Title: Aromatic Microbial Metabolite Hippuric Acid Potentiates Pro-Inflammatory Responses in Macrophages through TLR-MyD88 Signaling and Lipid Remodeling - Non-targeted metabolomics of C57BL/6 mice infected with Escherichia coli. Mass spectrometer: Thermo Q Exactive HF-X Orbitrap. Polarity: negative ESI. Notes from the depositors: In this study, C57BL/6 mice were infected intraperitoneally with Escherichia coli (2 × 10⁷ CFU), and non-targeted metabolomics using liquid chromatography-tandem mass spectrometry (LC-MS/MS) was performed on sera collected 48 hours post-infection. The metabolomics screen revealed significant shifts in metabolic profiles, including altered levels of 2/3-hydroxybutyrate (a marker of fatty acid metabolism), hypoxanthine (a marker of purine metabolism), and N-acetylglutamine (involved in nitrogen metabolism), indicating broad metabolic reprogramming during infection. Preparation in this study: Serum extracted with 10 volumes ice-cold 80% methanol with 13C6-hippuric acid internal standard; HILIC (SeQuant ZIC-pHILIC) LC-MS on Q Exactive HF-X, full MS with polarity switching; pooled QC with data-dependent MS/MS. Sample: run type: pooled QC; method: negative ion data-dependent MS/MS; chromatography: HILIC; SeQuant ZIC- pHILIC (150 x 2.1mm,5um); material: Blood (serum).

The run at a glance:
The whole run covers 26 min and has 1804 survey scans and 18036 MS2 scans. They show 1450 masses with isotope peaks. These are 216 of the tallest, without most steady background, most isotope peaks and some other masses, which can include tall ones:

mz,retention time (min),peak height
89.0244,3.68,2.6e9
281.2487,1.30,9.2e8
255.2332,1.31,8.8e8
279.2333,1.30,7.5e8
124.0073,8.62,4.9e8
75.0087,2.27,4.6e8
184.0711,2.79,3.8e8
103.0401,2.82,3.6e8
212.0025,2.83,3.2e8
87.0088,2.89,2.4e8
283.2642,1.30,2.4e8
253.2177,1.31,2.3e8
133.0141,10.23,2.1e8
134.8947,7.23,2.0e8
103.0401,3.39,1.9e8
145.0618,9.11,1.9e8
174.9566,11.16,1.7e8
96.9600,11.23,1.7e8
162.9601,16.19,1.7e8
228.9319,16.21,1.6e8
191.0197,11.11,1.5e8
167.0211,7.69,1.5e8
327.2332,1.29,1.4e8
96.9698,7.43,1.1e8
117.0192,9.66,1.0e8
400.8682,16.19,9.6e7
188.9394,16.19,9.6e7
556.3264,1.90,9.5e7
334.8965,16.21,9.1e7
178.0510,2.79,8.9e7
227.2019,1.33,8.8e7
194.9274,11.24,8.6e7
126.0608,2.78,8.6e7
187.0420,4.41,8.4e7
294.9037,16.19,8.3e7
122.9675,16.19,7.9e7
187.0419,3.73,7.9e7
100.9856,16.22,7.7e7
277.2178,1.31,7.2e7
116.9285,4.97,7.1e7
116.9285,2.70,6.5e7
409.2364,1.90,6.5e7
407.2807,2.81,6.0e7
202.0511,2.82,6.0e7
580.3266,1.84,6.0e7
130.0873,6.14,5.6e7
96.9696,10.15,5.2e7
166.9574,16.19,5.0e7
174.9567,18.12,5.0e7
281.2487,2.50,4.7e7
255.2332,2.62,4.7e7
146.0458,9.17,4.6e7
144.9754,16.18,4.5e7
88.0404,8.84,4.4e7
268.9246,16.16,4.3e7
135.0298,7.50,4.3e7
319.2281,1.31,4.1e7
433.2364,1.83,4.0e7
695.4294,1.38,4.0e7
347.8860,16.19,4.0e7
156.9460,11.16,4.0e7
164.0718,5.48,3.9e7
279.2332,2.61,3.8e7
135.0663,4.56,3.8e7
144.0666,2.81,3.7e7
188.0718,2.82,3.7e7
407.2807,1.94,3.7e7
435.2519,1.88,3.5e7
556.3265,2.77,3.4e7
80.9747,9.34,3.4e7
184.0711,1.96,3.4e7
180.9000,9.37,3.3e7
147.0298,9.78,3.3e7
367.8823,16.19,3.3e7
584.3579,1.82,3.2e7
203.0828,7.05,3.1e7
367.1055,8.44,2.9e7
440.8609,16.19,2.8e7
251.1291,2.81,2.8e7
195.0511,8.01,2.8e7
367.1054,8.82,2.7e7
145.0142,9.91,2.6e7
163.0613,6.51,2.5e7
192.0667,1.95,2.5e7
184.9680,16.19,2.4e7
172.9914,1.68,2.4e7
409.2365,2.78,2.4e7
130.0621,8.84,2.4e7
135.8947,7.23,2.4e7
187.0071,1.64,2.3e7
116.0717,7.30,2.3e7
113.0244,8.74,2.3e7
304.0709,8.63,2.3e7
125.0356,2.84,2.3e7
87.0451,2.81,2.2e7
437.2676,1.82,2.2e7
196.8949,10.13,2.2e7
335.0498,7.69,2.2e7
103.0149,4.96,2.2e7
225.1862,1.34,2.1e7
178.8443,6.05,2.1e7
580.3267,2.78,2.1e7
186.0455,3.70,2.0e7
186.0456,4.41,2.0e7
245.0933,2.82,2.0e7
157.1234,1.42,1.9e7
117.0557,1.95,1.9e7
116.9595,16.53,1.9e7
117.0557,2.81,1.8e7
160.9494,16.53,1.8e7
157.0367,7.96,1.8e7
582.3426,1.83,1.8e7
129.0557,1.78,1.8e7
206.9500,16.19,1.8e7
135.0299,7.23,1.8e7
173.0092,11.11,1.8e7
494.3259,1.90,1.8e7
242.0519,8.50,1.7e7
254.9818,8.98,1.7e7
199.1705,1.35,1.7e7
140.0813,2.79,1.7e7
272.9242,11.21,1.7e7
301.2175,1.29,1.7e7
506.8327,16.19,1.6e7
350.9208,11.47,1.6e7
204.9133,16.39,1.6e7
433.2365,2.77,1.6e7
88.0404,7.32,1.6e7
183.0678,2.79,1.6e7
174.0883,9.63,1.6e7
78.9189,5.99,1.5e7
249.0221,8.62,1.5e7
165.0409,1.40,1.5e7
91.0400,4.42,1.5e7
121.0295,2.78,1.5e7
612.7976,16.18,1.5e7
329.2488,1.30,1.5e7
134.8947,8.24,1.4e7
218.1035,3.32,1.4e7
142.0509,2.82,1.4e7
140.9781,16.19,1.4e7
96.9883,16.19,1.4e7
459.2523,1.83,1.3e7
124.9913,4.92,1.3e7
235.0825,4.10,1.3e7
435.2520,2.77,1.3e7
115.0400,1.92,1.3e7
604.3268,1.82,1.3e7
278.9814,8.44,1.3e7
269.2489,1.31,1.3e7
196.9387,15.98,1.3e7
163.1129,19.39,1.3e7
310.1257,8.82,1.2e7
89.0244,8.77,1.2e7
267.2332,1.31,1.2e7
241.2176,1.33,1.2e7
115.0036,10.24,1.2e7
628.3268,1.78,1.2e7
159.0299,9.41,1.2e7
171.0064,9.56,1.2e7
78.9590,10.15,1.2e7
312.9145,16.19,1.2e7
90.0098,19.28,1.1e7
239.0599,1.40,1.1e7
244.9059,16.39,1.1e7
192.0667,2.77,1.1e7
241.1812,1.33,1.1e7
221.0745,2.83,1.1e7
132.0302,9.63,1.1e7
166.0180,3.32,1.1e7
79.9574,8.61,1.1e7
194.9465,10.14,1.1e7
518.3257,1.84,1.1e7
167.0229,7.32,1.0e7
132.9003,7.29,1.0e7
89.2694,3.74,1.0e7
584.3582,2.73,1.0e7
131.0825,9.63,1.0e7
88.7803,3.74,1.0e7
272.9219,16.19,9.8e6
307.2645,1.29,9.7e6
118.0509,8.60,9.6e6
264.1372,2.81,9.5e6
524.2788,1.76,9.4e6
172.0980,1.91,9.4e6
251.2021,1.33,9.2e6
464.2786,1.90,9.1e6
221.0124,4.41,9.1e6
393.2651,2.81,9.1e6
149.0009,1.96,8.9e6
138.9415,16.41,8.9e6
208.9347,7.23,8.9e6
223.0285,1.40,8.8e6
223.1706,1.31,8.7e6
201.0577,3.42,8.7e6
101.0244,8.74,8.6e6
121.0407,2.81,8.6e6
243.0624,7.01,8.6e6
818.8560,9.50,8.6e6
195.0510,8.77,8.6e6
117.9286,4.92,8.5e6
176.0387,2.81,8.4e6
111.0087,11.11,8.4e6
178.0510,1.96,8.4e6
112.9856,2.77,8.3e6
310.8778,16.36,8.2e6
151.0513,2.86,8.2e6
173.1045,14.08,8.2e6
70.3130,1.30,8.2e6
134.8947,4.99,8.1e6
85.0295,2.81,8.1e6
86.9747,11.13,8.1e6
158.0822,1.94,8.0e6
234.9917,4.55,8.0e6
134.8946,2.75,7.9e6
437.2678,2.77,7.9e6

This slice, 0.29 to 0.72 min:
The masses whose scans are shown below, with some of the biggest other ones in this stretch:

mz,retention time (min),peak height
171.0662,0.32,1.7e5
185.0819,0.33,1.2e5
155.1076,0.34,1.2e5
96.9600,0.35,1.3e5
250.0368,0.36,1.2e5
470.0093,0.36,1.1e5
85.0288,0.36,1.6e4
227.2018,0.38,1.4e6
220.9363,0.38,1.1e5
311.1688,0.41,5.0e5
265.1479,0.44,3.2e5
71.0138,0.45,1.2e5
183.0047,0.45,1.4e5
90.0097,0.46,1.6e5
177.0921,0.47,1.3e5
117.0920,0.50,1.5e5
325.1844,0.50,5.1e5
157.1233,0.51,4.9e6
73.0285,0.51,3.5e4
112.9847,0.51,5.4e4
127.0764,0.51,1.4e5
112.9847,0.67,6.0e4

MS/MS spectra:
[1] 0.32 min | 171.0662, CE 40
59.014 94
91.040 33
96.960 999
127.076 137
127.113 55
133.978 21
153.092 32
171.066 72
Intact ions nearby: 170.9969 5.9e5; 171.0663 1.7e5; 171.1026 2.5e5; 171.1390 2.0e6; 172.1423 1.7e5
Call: Ion formula C8H11O4-; adduct and structure open. The spectrum may be mixed.

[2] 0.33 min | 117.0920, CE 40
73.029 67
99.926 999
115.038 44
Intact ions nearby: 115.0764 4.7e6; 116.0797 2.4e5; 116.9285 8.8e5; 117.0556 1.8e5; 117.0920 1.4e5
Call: Best ion formula, uncertain: C6H13O2-. This scan alone may not settle the call. The spectrum may be mixed.

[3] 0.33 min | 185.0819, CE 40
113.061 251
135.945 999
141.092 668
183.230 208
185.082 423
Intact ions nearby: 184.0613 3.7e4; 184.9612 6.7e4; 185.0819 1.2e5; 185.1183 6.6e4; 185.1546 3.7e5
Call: Best ion formula, uncertain: C9H13O4-. The spectrum may be mixed.

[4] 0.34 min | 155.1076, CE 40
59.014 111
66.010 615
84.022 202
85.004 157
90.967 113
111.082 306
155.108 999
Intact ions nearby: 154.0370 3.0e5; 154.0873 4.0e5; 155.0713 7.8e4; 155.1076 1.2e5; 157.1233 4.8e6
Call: Ion C9H15O2-, likely [M-H]- of C9H16O2; structure open. The spectrum may be mixed.

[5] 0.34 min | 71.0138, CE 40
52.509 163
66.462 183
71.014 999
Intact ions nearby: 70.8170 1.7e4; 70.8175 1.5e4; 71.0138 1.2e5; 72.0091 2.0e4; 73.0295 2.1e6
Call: Ion formula C3H3O2-; adduct and structure open. Possibly formed in the source.

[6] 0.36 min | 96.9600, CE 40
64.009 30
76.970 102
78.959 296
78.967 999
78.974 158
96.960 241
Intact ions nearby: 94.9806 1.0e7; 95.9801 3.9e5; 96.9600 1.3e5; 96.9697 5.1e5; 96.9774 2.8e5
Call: Likely inorganic or metal-containing ion. Estimated probability 0.80. The spectrum may be mixed.

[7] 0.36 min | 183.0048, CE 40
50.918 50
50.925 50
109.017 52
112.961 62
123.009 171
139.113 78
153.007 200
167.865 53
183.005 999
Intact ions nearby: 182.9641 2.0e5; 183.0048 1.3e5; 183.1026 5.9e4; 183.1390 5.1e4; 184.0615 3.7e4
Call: Ion formula C6H3N2O5-; adduct and structure open. This scan alone may not settle the call. The spectrum may be mixed.

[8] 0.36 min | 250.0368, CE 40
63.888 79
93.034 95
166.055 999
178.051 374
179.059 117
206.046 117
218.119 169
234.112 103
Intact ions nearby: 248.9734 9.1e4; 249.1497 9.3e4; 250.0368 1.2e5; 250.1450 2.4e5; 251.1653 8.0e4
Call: Not annotated. The spectrum may be mixed.

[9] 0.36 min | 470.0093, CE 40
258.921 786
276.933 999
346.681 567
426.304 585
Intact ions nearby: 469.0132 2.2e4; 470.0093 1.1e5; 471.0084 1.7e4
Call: Likely inorganic or metal-containing ion. Estimated probability 0.65.

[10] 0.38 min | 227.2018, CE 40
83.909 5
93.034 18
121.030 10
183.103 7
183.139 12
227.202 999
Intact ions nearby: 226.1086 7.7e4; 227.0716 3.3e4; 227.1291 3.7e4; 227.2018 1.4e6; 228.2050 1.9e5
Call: Ion C14H27O2-, likely [M-H]- of C14H28O2; structure open.

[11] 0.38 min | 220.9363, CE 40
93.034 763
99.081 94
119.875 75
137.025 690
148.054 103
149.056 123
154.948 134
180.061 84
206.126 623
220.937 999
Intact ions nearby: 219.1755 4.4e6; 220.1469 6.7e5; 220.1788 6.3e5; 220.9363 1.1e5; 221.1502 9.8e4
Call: No confident match or formula. The spectrum may be mixed.

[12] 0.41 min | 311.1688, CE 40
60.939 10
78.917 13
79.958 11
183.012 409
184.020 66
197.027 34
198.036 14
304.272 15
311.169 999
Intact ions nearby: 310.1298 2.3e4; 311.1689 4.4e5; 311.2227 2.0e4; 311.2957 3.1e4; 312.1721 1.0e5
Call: Ion C17H27O3S-, likely [M-H]- of C17H28O3S; structure open. Estimated probability 0.99. Likely class: Benzene and substituted derivatives.
Assigned peaks:
183.012 C8H7O3S- (loss of C9H20)
184.020 C8H8O3S-•
197.027 C9H9O3S- (loss of C8H18)
311.169 C17H27O3S- (precursor)
Possible structures for C17H28O3S [M-H]- (probability):
4-undecan-3-ylbenzenesulfonic acid, CCCCCCCCC(CC)c1ccc(S(=O)(=O)O)cc1, p=13%
4-undecan-6-ylbenzenesulfonic acid, CCCCCC(CCCCC)c1ccc(S(=O)(=O)O)cc1, p=11%
C11-LAS, CCCCCCC(CCCC)c1ccc(S(=O)(=O)O)cc1, p=7%
4-undecan-2-ylbenzenesulfonic acid, CCCCCCCCCC(C)c1ccc(S(=O)(=O)O)cc1, p=7%
something else, p=62%

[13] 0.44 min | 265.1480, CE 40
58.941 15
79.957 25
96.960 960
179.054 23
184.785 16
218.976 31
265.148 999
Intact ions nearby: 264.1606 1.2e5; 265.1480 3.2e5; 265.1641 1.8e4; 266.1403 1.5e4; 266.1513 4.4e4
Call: Ion C12H25O4S-, likely [M-H]- of C12H26O4S; structure open. Estimated probability 0.88. Likely class: Organic sulfuric acids and derivatives.
Assigned peaks:
96.960 HO4S- (loss of C12H24)
265.148 C12H25O4S- (precursor)

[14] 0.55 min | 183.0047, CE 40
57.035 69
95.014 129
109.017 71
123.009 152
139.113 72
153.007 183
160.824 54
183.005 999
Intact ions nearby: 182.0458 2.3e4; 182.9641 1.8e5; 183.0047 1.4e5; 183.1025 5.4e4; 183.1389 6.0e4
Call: Ion formula C6H3N2O5-; adduct and structure open. The spectrum may be mixed.

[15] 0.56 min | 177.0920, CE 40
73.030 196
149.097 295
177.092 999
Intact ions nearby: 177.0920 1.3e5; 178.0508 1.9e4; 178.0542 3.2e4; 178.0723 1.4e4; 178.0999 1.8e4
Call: Ion C11H13O2-, likely [M-H]- of C11H14O2; structure open. Estimated probability 0.98.
Assigned peaks:
73.030 C3H5O2- (loss of C8H8)
149.097 C10H13O- (loss of CO)
177.092 C11H13O2- (precursor)
Possible structures for C11H14O2 [M-H]- (probability):
4-tert-Butylbenzoic acid, CC(C)(C)c1ccc(C(=O)O)cc1, p=12%
3-tert-Butyl-2-hydroxybenzaldehyde, CC(C)(C)c1cccc(C=O)c1O, p=3%
something else, p=85%

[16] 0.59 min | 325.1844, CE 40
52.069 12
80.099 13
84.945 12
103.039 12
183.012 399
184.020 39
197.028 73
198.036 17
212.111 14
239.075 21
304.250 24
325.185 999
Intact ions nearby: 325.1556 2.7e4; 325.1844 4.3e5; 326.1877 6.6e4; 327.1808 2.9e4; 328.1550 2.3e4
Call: Tentatively 4-dodecan-6-ylbenzenesulfonic acid, CCCCCCC(CCCCC)c1ccc(S(=O)(=O)O)cc1 or a related isomer (C18H30O3S, [M-H]-). Estimated probability 0.52. Likely class: Benzene and substituted derivatives.
Assigned peaks:
183.012 C8H7O3S- (loss of C10H22)
197.028 C9H9O3S- (loss of C9H20)
239.075 C12H15O3S- (loss of C6H14)
325.185 C18H29O3S- (precursor)

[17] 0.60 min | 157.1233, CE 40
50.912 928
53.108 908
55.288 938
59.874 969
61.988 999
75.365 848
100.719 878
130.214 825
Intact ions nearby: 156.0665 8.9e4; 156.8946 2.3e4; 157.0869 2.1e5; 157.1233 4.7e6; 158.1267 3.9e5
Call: Best ion formula, uncertain: C9H17O2-. This scan alone may not settle the call. Some main peaks are unassigned, so the spectrum may be mixed.

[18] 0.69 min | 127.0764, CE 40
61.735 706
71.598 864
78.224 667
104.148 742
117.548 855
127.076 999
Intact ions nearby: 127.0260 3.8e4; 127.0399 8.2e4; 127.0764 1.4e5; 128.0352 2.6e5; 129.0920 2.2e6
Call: Ion formula C7H11O2-; adduct and structure open. Possibly formed in the source. The spectrum may be mixed.

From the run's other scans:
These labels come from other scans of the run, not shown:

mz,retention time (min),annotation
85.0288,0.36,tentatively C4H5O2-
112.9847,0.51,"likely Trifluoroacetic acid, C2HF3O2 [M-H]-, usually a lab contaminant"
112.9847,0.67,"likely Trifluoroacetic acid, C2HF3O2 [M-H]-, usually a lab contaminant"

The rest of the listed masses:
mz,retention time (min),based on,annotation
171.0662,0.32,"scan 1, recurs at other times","probably C8H11O4- (the spectrum may be mixed) (perhaps background, or a peak's tail)"
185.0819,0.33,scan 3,tentatively C9H13O4- (the spectrum may be mixed)
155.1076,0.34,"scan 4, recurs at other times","probably C9H16O2 [M-H]- (the spectrum may be mixed) (perhaps background, or a peak's tail)"
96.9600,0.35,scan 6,probably an inorganic or metal-containing ion
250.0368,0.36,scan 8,no label
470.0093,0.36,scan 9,probably an inorganic or metal-containing ion
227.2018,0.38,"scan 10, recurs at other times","probably C14H28O2 [M-H]- (perhaps background, or a peak's tail)"
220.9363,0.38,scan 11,no label
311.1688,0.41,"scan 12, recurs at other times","probably C17H28O3S [M-H]- (perhaps background, or a peak's tail)"
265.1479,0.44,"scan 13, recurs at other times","probably C12H26O4S [M-H]- (perhaps background, or a peak's tail)"
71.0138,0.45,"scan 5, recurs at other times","probably C3H3O2- (perhaps background, or a peak's tail)"
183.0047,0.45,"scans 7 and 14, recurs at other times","probably C6H3N2O5- (the spectrum may be mixed) (perhaps background, or a peak's tail)"
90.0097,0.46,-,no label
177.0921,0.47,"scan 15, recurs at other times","probably C11H14O2 [M-H]- (perhaps background, or a peak's tail)"
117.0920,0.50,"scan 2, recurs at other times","tentatively C6H13O2- (the spectrum may be mixed) (perhaps background, or a peak's tail)"
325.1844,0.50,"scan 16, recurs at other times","tentatively 4-dodecan-6-ylbenzenesulfonic acid or an isomer, C18H30O3S [M-H]-, usually a lab contaminant (perhaps background, or a peak's tail)"
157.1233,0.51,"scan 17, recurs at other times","tentatively C9H17O2- (the spectrum may be mixed) (perhaps background, or a peak's tail)"
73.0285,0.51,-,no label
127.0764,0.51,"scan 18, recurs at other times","probably C7H11O2- (the spectrum may be mixed) (perhaps background, or a peak's tail)"